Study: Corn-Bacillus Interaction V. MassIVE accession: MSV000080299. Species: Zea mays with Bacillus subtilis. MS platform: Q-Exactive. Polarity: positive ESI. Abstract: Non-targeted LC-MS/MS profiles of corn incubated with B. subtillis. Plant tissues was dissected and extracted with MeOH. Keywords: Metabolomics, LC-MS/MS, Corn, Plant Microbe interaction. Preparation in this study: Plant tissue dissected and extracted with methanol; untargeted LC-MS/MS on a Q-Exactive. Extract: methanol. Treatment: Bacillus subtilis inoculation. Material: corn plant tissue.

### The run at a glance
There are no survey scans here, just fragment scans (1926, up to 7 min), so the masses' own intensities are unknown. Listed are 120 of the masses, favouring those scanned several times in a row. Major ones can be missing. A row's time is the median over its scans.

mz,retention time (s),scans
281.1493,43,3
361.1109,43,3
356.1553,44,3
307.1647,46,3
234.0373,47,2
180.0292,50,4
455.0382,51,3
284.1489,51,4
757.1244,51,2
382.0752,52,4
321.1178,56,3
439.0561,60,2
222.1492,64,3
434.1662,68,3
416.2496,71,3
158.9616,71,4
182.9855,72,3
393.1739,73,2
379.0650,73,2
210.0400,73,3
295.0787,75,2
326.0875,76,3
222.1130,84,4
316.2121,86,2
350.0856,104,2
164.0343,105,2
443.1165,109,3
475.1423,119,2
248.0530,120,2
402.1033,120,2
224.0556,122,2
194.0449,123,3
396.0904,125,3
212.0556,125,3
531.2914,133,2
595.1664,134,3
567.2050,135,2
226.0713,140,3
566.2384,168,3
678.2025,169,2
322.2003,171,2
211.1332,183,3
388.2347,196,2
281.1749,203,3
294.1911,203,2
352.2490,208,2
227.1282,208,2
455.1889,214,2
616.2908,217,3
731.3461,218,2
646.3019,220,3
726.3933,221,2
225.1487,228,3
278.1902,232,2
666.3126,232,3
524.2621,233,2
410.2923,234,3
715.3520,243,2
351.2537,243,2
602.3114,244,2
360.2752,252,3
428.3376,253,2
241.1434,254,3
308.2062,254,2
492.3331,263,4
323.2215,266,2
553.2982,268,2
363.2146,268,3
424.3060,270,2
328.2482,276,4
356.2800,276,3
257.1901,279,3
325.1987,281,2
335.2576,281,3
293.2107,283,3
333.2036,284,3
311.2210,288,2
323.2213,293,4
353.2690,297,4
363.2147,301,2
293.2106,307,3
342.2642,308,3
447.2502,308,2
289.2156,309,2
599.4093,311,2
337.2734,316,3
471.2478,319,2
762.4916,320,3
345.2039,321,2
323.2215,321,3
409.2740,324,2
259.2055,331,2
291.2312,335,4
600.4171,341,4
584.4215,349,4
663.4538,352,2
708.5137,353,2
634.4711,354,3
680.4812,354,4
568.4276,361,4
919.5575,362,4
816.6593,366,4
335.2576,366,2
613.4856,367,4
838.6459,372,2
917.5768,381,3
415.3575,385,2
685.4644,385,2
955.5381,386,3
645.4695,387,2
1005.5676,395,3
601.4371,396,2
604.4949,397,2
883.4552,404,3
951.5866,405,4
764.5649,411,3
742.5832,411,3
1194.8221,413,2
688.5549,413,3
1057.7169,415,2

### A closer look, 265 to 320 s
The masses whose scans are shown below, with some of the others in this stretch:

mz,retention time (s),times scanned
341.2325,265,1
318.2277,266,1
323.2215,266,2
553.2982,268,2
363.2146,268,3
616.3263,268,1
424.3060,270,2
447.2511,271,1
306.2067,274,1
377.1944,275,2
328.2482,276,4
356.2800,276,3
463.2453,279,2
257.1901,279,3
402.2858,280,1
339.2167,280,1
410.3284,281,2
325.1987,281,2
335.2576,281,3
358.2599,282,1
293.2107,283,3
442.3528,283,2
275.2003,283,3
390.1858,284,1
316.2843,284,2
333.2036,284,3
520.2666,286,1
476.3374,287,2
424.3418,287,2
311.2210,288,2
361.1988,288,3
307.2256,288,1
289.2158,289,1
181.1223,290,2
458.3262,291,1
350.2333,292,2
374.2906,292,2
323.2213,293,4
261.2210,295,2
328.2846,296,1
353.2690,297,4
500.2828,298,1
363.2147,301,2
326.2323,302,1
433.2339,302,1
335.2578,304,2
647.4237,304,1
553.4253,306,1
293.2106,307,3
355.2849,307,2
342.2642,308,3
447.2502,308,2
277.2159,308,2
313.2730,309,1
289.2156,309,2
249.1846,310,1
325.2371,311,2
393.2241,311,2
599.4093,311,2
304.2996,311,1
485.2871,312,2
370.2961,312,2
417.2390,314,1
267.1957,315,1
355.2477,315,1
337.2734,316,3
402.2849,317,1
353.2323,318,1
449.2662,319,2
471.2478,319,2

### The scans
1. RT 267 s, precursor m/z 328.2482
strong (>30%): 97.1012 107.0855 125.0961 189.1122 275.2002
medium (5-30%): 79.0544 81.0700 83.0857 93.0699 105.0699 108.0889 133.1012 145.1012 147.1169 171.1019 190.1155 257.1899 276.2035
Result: Ion C18H34NO4+, likely [M+NH4]+ of C18H30O4; structure open. Confidence 0.96.
Annotated peaks:
- 275.2002 C18H27O2+ (loss of 2 H2O + NH3)
- 257.1899 C18H25O+
- 189.1122 C9H17O4+
- 171.1019 C9H15O3+
- 147.1169 C11H15+
- 145.1012 C11H13+
- 125.0961 C8H13O+
- 107.0855 C8H11+
- 105.0699 C8H9+
- 97.1012 C7H13+
- 93.0699 C7H9+
- 83.0857 C6H11+
- 81.0700 C6H9+
- 79.0544 C6H7+

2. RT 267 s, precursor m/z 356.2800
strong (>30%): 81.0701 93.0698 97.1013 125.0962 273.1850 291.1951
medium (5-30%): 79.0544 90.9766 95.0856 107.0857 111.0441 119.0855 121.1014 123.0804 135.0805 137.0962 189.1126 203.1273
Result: Ion C20H38NO4+, likely [M+NH4]+ of C20H34O4; structure open. Confidence 0.74.
Annotated peaks:
- 203.1273 C10H19O4+
- 189.1126 C9H17O4+
- 137.0962 C9H13O+
- 135.0805 C9H11O+
- 125.0962 C8H13O+
- 123.0804 C8H11O+
- 119.0855 C9H11+
- 111.0441 C6H7O2+
- 107.0857 C8H11+
- 97.1013 C7H13+
- 95.0856 C7H11+
- 93.0698 C7H9+
- 81.0701 C6H9+
- 79.0544 C6H7+

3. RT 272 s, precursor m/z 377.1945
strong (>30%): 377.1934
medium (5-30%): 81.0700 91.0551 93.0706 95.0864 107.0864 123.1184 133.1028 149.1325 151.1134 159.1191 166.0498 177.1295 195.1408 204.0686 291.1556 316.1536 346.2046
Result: Ion formula probably C19H30NaO6+. This scan alone may not settle the call.

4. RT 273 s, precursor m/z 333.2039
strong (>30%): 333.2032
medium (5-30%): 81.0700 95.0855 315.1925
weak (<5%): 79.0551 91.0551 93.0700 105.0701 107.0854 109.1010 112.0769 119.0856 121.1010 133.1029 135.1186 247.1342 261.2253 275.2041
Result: Ion C18H30NaO4+, likely [M+Na]+ of C18H30O4; structure open. Confidence 0.80.
Annotated peaks:
- 333.2032 precursor
- 315.1925 C18H28NaO3+ (loss of H2O)
- 119.0856 C9H11+
- 109.1010 C8H13+
- 107.0854 C8H11+
- 105.0701 C8H9+
- 95.0855 C7H11+
- 93.0700 C7H9+
- 91.0551 C7H7+
- 81.0700 C6H9+
- 79.0551 C6H7+

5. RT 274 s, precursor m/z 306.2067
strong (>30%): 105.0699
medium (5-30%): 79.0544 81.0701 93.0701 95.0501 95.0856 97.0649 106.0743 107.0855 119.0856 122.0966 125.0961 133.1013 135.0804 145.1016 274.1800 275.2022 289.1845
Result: Ion C18H28NO3+, likely [M+H]+ of C18H27NO3; structure open. Confidence 0.99.
Annotated peaks:
- 274.1800 C17H24NO2+ (loss of CH4O)
- 145.1016 C11H13+
- 135.0804 C9H11O+
- 125.0961 C8H13O+
- 122.0966 C8H12N+
- 119.0856 C9H11+
- 107.0855 C8H11+
- 105.0699 C8H9+
- 97.0649 C6H9O+
- 95.0856 C7H11+
- 95.0501 C6H7O+
- 93.0701 C7H9+
- 81.0701 C6H9+
- 79.0544 C6H7+
Chance of each structure for C18H27NO3 [M+H]+:
- 10-oxo-10-(2-phenylethylamino)decanoic acid, O=C(O)CCCCCCCCC(=O)NCCc1ccccc1 (in silico) (13%)
- other (87%)

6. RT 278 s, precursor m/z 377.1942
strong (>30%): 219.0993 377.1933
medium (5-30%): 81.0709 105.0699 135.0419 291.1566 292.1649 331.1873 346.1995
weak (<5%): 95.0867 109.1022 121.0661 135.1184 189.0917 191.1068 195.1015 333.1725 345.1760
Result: Composition C19H30NaO6+; not identified further. Another ion of the same compound would help confirm this. Confidence 0.92.
Annotated peaks:
- 377.1933 precursor
- 331.1873 C18H28NaO4+ (loss of CH2O2)
- 291.1566 C15H24NaO4+ (loss of C4H6O2)
- 219.0993 C11H16NaO3+
- 191.1068 C12H15O2+
- 189.0917 C12H13O2+
- 135.0419 C6H8NaO2+
- 109.1022 C8H13+
- 105.0699 C8H9+

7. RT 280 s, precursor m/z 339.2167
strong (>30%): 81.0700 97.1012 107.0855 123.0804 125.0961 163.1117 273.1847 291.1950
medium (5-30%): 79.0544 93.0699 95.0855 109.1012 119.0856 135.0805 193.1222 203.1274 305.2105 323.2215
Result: Composition C19H31O5+; not identified further. Confidence 1.00.
Annotated peaks:
- 291.1950 C18H27O3+ (loss of CH4O2)
- 273.1847 C18H25O2+
- 203.1274 C10H19O4+
- 193.1222 C12H17O2+
- 163.1117 C11H15O+
- 135.0805 C9H11O+
- 125.0961 C8H13O+
- 123.0804 C8H11O+
- 119.0856 C9H11+
- 109.1012 C8H13+
- 107.0855 C8H11+
- 97.1012 C7H13+
- 95.0855 C7H11+
- 93.0699 C7H9+
- 81.0700 C6H9+
- 79.0544 C6H7+

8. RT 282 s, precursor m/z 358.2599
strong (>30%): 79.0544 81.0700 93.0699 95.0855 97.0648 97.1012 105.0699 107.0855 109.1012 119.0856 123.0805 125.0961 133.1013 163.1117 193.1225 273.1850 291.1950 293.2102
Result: Composition C19H36NO5+; not identified further. Confidence 0.99.
Annotated peaks:
- 293.2102 C18H29O3+
- 291.1950 C18H27O3+
- 273.1850 C18H25O2+
- 193.1225 C12H17O2+
- 163.1117 C11H15O+
- 125.0961 C8H13O+
- 123.0805 C8H11O+
- 119.0856 C9H11+
- 109.1012 C8H13+
- 107.0855 C8H11+
- 105.0699 C8H9+
- 97.1012 C7H13+
- 97.0648 C6H9O+
- 95.0855 C7H11+
- 93.0699 C7H9+
- 81.0700 C6H9+
- 79.0544 C6H7+

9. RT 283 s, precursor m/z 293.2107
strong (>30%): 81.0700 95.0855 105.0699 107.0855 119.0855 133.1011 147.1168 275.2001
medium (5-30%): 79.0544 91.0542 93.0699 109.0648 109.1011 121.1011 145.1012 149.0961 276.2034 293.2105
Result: Appears at about the same time as scan 4, and together they fit one molecule, C18H30O4, as [M+Na]+ there and [M+H-H2O]+ here. So this ion is probably C18H29O3+.
Annotated peaks:
- 293.2105 precursor
- 275.2001 C18H27O2+ (loss of H2O)
- 149.0961 C10H13O+
- 147.1168 C11H15+
- 145.1012 C11H13+
- 119.0855 C9H11+
- 109.1011 C8H13+
- 109.0648 C7H9O+
- 107.0855 C8H11+
- 105.0699 C8H9+
- 95.0855 C7H11+
- 93.0699 C7H9+
- 91.0542 C7H7+
- 81.0700 C6H9+
- 79.0544 C6H7+

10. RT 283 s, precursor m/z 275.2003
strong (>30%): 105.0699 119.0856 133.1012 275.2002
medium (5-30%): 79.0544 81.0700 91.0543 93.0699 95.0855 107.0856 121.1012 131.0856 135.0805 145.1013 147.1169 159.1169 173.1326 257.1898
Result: Composition C18H27O2+; not identified further. Confidence 1.00. Class: Fatty Acyls.
Annotated peaks:
- 275.2002 precursor
- 257.1898 C18H25O+ (loss of H2O)
- 173.1326 C13H17+
- 159.1169 C12H15+
- 147.1169 C11H15+
- 145.1013 C11H13+
- 135.0805 C9H11O+
- 131.0856 C10H11+
- 119.0856 C9H11+
- 107.0856 C8H11+
- 105.0699 C8H9+
- 95.0855 C7H11+
- 93.0699 C7H9+
- 91.0543 C7H7+
- 81.0700 C6H9+
- 79.0544 C6H7+

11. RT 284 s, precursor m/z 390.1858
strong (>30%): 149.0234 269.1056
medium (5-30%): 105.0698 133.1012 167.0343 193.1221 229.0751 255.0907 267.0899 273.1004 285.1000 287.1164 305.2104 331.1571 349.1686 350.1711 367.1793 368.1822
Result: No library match. No formula scored well. Fragments with one fitting formula: 105.0698 C8H9+.

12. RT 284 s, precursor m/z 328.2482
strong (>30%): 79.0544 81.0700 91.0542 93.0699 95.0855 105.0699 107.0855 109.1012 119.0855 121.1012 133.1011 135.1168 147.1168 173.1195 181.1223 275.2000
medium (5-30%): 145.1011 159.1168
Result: Composition C18H34NO4+; not identified further. Confidence 1.00.
Annotated peaks:
- 275.2000 C18H27O2+ (loss of 2 H2O + NH3)
- 181.1223 C11H17O2+
- 173.1195 C12H15N+•
- 159.1168 C12H15+
- 147.1168 C11H15+
- 145.1011 C11H13+
- 135.1168 C10H15+
- 119.0855 C9H11+
- 109.1012 C8H13+
- 107.0855 C8H11+
- 105.0699 C8H9+
- 95.0855 C7H11+
- 93.0699 C7H9+
- 91.0542 C7H7+
- 81.0700 C6H9+
- 79.0544 C6H7+

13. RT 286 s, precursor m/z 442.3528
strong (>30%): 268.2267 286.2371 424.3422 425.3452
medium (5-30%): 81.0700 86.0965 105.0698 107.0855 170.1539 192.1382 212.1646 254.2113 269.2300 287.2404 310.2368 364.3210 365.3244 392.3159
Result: Ion C25H48NO5+, likely [M+H]+ of C25H47NO5; structure open. Confidence 0.95.
Annotated peaks:
- 424.3422 C25H46NO4+ (loss of H2O)
- 392.3159 C24H42NO3+
- 364.3210 C23H42NO2+ (loss of C2H6O3)
- 310.2368 C18H32NO3+
- 286.2371 C16H32NO3+
- 268.2267 C16H30NO2+
- 254.2113 C15H28NO2+
- 212.1646 C12H22NO2+
- 192.1382 C12H18NO+
- 170.1539 C10H20NO+
- 107.0855 C8H11+
- 105.0698 C8H9+
- 86.0965 C5H12N+
- 81.0700 C6H9+

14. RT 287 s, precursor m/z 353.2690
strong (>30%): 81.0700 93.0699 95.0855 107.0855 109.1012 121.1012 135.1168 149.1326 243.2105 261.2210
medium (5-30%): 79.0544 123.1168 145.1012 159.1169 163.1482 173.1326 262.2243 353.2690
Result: Composition C21H37O4+; not identified further. Confidence 1.00.
Annotated peaks:
- 353.2690 precursor
- 261.2210 C18H29O+ (loss of C3H8O3)
- 243.2105 C18H27+
- 173.1326 C13H17+
- 163.1482 C12H19+
- 159.1169 C12H15+
- 149.1326 C11H17+
- 145.1012 C11H13+
- 135.1168 C10H15+
- 123.1168 C9H15+
- 109.1012 C8H13+
- 107.0855 C8H11+
- 95.0855 C7H11+
- 93.0699 C7H9+
- 81.0700 C6H9+
- 79.0544 C6H7+

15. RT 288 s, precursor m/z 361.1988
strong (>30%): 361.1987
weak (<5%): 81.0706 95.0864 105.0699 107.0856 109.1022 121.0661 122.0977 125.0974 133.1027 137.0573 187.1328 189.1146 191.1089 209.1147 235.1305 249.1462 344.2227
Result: Ion C19H30NaO5+, likely [M+Na]+ of C19H30O5; structure open. Confidence 0.91.
Annotated peaks:
- 361.1987 precursor
- 249.1462 C13H22NaO3+
- 235.1305 C12H20NaO3+
- 209.1147 C10H18NaO3+
- 187.1328 C10H19O3+
- 137.0573 C6H10NaO2+
- 109.1022 C8H13+
- 107.0856 C8H11+
- 105.0699 C8H9+
- 95.0864 C7H11+
- 81.0706 C6H9+
Chance of each structure for C19H30O5 [M+Na]+:
- idebenone, COC1=C(OC)C(=O)C(CCCCCCCCCCO)=C(C)C1=O (17%)
- other (83%)

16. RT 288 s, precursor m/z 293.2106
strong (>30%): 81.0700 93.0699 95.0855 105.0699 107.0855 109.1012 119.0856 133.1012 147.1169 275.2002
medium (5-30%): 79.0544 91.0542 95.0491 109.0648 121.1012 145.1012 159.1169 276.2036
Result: This mass peaks at the same time as that of scan 4, and together they fit one molecule, C18H30O4, as [M+Na]+ there and [M+H-H2O]+ here. That would make the ion C18H29O3+.
Annotated peaks:
- 275.2002 C18H27O2+ (loss of H2O)
- 159.1169 C12H15+
- 147.1169 C11H15+
- 145.1012 C11H13+
- 119.0856 C9H11+
- 109.1012 C8H13+
- 109.0648 C7H9O+
- 107.0855 C8H11+
- 105.0699 C8H9+
- 95.0855 C7H11+
- 95.0491 C6H7O+
- 93.0699 C7H9+
- 91.0542 C7H7+
- 81.0700 C6H9+
- 79.0544 C6H7+

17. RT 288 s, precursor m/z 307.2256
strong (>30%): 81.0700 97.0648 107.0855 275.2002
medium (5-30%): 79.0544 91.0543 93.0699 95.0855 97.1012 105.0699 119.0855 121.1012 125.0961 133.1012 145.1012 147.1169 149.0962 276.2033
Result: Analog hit: FA 18:2;O3 | [M+H-2H2O]+ | delta +14.0157 | +CH2. Ion formula C19H31O3+. Reads as one more CH2 (methylated form or homolog). The link is tentative.
Annotated peaks:
- 275.2002 C18H27O2+ (loss of CH4O)
- 149.0962 C10H13O+
- 147.1169 C11H15+
- 145.1012 C11H13+
- 125.0961 C8H13O+
- 119.0855 C9H11+
- 107.0855 C8H11+
- 105.0699 C8H9+
- 97.1012 C7H13+
- 97.0648 C6H9O+
- 95.0855 C7H11+
- 93.0699 C7H9+
- 91.0543 C7H7+
- 81.0700 C6H9+
- 79.0544 C6H7+

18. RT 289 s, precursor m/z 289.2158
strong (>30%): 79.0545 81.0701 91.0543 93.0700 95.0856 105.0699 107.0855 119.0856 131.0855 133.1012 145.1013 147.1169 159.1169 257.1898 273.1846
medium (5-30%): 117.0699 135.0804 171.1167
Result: C19H29O2+ fits the precursor's mass; [M+H]+ of C19H28O2. Structure not assigned.
Annotated peaks:
- 273.1846 C18H25O2+ (loss of CH4)
- 257.1898 C18H25O+ (loss of CH4O)
- 171.1167 C13H15+
- 159.1169 C12H15+
- 147.1169 C11H15+
- 145.1013 C11H13+
- 135.0804 C9H11O+
- 131.0855 C10H11+
- 119.0856 C9H11+
- 117.0699 C9H9+
- 107.0855 C8H11+
- 105.0699 C8H9+
- 95.0856 C7H11+
- 93.0700 C7H9+
- 91.0543 C7H7+
- 81.0701 C6H9+
- 79.0545 C6H7+

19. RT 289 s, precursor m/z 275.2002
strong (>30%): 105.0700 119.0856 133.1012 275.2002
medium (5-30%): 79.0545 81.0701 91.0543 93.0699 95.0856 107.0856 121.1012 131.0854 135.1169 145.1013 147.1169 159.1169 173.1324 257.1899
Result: Composition C18H27O2+; not identified further. May be an in-source fragment. Confidence 1.00.
Annotated peaks:
- 275.2002 precursor
- 257.1899 C18H25O+ (loss of H2O)
- 173.1324 C13H17+
- 159.1169 C12H15+
- 147.1169 C11H15+
- 145.1013 C11H13+
- 135.1169 C10H15+
- 131.0854 C10H11+
- 119.0856 C9H11+
- 107.0856 C8H11+
- 105.0700 C8H9+
- 95.0856 C7H11+
- 93.0699 C7H9+
- 91.0543 C7H7+
- 81.0701 C6H9+
- 79.0545 C6H7+

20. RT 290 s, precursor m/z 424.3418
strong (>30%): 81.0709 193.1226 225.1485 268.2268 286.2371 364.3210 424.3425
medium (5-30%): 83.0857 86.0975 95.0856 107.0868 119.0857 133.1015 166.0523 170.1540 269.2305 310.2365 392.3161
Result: Appears at about the same time as scan 13, and the two masses fit one molecule, C25H47NO5, as [M+H]+ there and [M+H-H2O]+ here. So this ion is probably C25H46NO4+.
Annotated peaks:
- 424.3425 precursor
- 392.3161 C24H42NO3+ (loss of CH4O)
- 364.3210 C23H42NO2+ (loss of C2H4O2)
- 310.2365 C18H32NO3+
- 286.2371 C16H32NO3+
- 268.2268 C16H30NO2+
- 225.1485 C13H21O3+
- 193.1226 C12H17O2+
- 170.1540 C10H20NO+
- 119.0857 C9H11+
- 95.0856 C7H11+
- 83.0857 C6H11+
- 81.0709 C6H9+

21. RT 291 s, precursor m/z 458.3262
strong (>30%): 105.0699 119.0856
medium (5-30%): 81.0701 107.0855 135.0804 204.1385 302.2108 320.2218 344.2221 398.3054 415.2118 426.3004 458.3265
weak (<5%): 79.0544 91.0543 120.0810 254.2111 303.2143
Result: Composition C28H44NO4+; not identified further. Confidence 0.99.
Annotated peaks:
- 458.3265 precursor
- 426.3004 C27H40NO3+ (loss of CH4O)
- 398.3054 C26H40NO2+ (loss of C2H4O2)
- 344.2221 C21H30NO3+
- 320.2218 C19H30NO3+
- 302.2108 C19H28NO2+
- 204.1385 C13H18NO+
- 135.0804 C9H11O+
- 120.0810 C8H10N+
- 119.0856 C9H11+
- 107.0855 C8H11+
- 105.0699 C8H9+
- 81.0701 C6H9+

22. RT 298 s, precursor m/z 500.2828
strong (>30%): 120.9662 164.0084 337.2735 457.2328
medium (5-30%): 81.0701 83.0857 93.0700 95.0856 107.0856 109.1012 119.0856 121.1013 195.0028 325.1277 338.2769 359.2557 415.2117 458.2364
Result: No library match. No formula scored well. Fragments with one fitting formula: 119.0856 C9H11+, 109.1012 C8H13+, 107.0856 C8H11+, 95.0856 C7H11+, 93.0700 C7H9+, 83.0857 C6H11+, 81.0701 C6H9+.

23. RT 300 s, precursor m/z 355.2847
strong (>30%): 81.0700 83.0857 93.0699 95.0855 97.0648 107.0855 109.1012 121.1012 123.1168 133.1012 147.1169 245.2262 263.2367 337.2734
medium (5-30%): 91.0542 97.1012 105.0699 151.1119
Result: Ion C21H39O4+, likely [M+H]+ of C21H38O4; structure open. Confidence 0.97. Class: Fatty Acyls.
Annotated peaks:
- 337.2734 C21H37O3+ (loss of H2O)
- 263.2367 C18H31O+ (loss of C3H8O3)
- 245.2262 C18H29+
- 151.1119 C10H15O+
- 147.1169 C11H15+
- 123.1168 C9H15+
- 109.1012 C8H13+
- 107.0855 C8H11+
- 105.0699 C8H9+
- 97.1012 C7H13+
- 97.0648 C6H9O+
- 95.0855 C7H11+
- 93.0699 C7H9+
- 91.0542 C7H7+
- 83.0857 C6H11+
- 81.0700 C6H9+

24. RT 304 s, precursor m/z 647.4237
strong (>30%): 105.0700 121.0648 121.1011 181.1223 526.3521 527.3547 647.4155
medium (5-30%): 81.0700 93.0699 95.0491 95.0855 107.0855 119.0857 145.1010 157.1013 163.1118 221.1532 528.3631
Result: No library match. Ranked ion formulas (unconfirmed): C30H63O14+ 0.38. Fragments with one fitting formula: 157.1013 C12H13+, 145.1010 C11H13+, 119.0857 C9H11+, 107.0855 C8H11+, 105.0700 C8H9+, 95.0855 C7H11+, 93.0699 C7H9+, 81.0700 C6H9+.

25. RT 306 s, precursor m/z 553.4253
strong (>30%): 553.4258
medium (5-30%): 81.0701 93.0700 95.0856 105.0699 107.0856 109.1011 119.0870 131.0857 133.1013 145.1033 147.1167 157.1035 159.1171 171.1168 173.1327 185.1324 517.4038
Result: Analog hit: Panaxatriol | CC1(C)CCCC(C)(C2CCC3(C)C2C(O)CC2C4(C)CCC(O)C(C)(C)C4C(O)CC23C)O1 | [M+H]+ | delta +76.0313 | +C6H4. That gives C36H56O4 ([M+H]+). The scaffold is a hypothesis.
Annotated peaks:
- 553.4258 precursor
- 185.1324 C14H17+
- 173.1327 C13H17+
- 171.1168 C13H15+
- 159.1171 C12H15+
- 147.1167 C11H15+
- 131.0857 C10H11+
- 109.1011 C8H13+
- 107.0856 C8H11+
- 105.0699 C8H9+
- 95.0856 C7H11+
- 93.0700 C7H9+
- 81.0701 C6H9+

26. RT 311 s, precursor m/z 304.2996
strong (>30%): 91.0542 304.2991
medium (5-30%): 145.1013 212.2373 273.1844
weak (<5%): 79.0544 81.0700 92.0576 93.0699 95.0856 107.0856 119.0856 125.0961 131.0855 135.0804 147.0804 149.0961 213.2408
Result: Composition C21H38N+; not identified further. Confidence 1.00.
Annotated peaks:
- 304.2991 precursor
- 212.2373 C14H30N+ (loss of C7H8)
- 145.1013 C11H13+
- 131.0855 C10H11+
- 119.0856 C9H11+
- 107.0856 C8H11+
- 95.0856 C7H11+
- 93.0699 C7H9+
- 91.0542 C7H7+
- 81.0700 C6H9+
- 79.0544 C6H7+

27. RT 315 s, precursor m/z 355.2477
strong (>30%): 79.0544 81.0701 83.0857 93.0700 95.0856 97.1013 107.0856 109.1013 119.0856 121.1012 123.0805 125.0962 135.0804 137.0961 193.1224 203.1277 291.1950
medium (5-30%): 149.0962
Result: Ion C20H35O5+, likely [M+H]+ of C20H34O5; structure open. Confidence 0.90.
Annotated peaks:
- 291.1950 C18H27O3+
- 203.1277 C10H19O4+
- 193.1224 C12H17O2+
- 149.0962 C10H13O+
- 137.0961 C9H13O+
- 135.0804 C9H11O+
- 125.0962 C8H13O+
- 123.0805 C8H11O+
- 119.0856 C9H11+
- 109.1013 C8H13+
- 107.0856 C8H11+
- 97.1013 C7H13+
- 95.0856 C7H11+
- 93.0700 C7H9+
- 83.0857 C6H11+
- 81.0701 C6H9+
- 79.0544 C6H7+

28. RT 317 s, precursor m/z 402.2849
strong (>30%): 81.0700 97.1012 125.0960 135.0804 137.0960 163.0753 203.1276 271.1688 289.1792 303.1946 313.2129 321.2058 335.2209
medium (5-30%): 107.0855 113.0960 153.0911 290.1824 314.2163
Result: Ion C21H40NO6+, likely [M+NH4]+ of C21H36O6; structure open. Confidence 0.97.
Annotated peaks:
- 335.2209 C20H31O4+
- 321.2058 C19H29O4+
- 303.1946 C19H27O3+
- 289.1792 C18H25O3+
- 271.1688 C18H23O2+
- 203.1276 C10H19O4+
- 163.0753 C10H11O2+
- 153.0911 C9H13O2+
- 137.0960 C9H13O+
- 135.0804 C9H11O+
- 125.0960 C8H13O+
- 113.0960 C7H13O+
- 107.0855 C8H11+
- 97.1012 C7H13+
- 81.0700 C6H9+

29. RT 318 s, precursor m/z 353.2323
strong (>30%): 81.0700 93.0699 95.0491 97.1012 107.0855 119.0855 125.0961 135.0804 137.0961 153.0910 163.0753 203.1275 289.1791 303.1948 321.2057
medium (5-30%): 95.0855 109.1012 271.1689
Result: Composition C20H33O5+; not identified further. Confidence 1.00.
Annotated peaks:
- 321.2057 C19H29O4+ (loss of CH4O)
- 303.1948 C19H27O3+
- 289.1791 C18H25O3+
- 271.1689 C18H23O2+
- 203.1275 C10H19O4+
- 163.0753 C10H11O2+
- 153.0910 C9H13O2+
- 137.0961 C9H13O+
- 135.0804 C9H11O+
- 125.0961 C8H13O+
- 119.0855 C9H11+
- 109.1012 C8H13+
- 107.0855 C8H11+
- 97.1012 C7H13+
- 95.0855 C7H11+
- 95.0491 C6H7O+
- 93.0699 C7H9+
- 81.0700 C6H9+

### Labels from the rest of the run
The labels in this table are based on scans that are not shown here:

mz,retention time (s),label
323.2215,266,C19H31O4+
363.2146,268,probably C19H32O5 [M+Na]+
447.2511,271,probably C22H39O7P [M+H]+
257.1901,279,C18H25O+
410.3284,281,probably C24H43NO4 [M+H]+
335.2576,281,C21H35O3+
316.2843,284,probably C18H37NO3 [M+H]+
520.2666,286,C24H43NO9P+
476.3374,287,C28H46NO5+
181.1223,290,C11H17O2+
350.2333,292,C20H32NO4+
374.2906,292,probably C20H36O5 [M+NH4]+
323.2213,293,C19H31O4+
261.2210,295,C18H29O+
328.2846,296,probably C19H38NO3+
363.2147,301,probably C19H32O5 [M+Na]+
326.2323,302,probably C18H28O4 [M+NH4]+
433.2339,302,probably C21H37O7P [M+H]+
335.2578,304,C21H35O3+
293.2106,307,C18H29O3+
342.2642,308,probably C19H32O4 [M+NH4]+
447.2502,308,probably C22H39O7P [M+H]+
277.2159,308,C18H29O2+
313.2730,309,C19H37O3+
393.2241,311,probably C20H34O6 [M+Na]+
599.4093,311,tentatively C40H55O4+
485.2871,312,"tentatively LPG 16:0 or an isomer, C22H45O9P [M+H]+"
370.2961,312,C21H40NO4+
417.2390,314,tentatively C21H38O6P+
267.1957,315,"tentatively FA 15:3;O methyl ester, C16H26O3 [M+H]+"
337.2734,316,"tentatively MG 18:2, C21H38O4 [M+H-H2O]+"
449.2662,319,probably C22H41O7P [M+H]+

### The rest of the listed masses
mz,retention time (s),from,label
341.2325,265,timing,probably [M+H]+ of the molecule that gives 363.2146 (C19H32O5)
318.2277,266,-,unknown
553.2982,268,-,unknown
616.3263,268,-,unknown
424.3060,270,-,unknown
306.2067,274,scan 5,probably C18H27NO3 [M+H]+
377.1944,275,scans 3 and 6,tentatively C19H30NaO6+
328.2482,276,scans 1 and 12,probably C18H30O4 [M+NH4]+
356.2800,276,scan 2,probably C20H34O4 [M+NH4]+
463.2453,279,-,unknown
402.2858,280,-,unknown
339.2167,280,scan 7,C19H31O5+
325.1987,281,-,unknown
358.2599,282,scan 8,C19H36NO5+
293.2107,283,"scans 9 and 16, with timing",probably [M+H-H2O]+ of the molecule that gives 333.2036 (C18H30O4)
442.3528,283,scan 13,probably C25H47NO5 [M+H]+
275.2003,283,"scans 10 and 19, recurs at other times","C18H27O2+ (perhaps background, or a peak's tail)"
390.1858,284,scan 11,unknown
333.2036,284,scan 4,probably C18H30O4 [M+Na]+
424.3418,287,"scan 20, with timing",probably [M+H-H2O]+ of the molecule that gives 442.3528 (C25H47NO5)
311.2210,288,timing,probably [M+H]+ of the molecule that gives 333.2036 (C18H30O4)
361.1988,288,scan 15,probably C19H30O5 [M+Na]+
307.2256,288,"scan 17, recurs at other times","C19H31O3+ (perhaps background, or a peak's tail)"
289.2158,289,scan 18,probably C19H28O2 [M+H]+
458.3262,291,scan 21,C28H44NO4+
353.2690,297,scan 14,C21H37O4+
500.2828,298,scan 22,unknown
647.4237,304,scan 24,unknown
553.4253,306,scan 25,probably C36H56O4 [M+H]+
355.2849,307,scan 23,probably C21H38O4 [M+H]+
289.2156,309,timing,probably [M+H-2H2O]+ of the molecule that gives 342.2642 (C19H32O4)
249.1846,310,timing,probably [M+H-H2O]+ of the molecule that gives 267.1957 (tentatively FA 15:3;O methyl ester)
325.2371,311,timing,probably [M+H]+ of the molecule that gives 342.2642 (C19H32O4)
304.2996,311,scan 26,C21H38N+
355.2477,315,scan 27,probably C20H34O5 [M+H]+
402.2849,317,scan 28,probably C21H36O6 [M+NH4]+
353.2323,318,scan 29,C20H33O5+
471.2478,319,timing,probably [M+Na]+ of the molecule that gives 449.2662 (C22H41O7P)

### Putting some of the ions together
- At 268 s, 2 masses probably come from one molecule, C19H32O5: 363.2146 [M+Na]+ and 341.2325 [M+H]+.
- At 283 s, 2 masses probably come from one molecule, C25H47NO5: 442.3528 [M+H]+ and 424.3418 [M+H-H2O]+.
- At 284 s, 3 masses probably come from one molecule, C18H30O4: 333.2036 [M+Na]+, 311.2210 [M+H]+ and 293.2107 [M+H-H2O]+.
- At 308 s, 3 masses probably come from one molecule, C19H32O4: 342.2642 [M+NH4]+, 325.2371 [M+H]+ and 289.2156 [M+H-2H2O]+.
- At 315 s, 2 masses probably come from one molecule, tentatively FA 15:3;O methyl ester (C16H26O3): 267.1957 [M+H]+ and 249.1846 [M+H-H2O]+.
- At 319 s, 2 masses probably come from one molecule, C22H41O7P: 449.2662 [M+H]+ and 471.2478 [M+Na]+.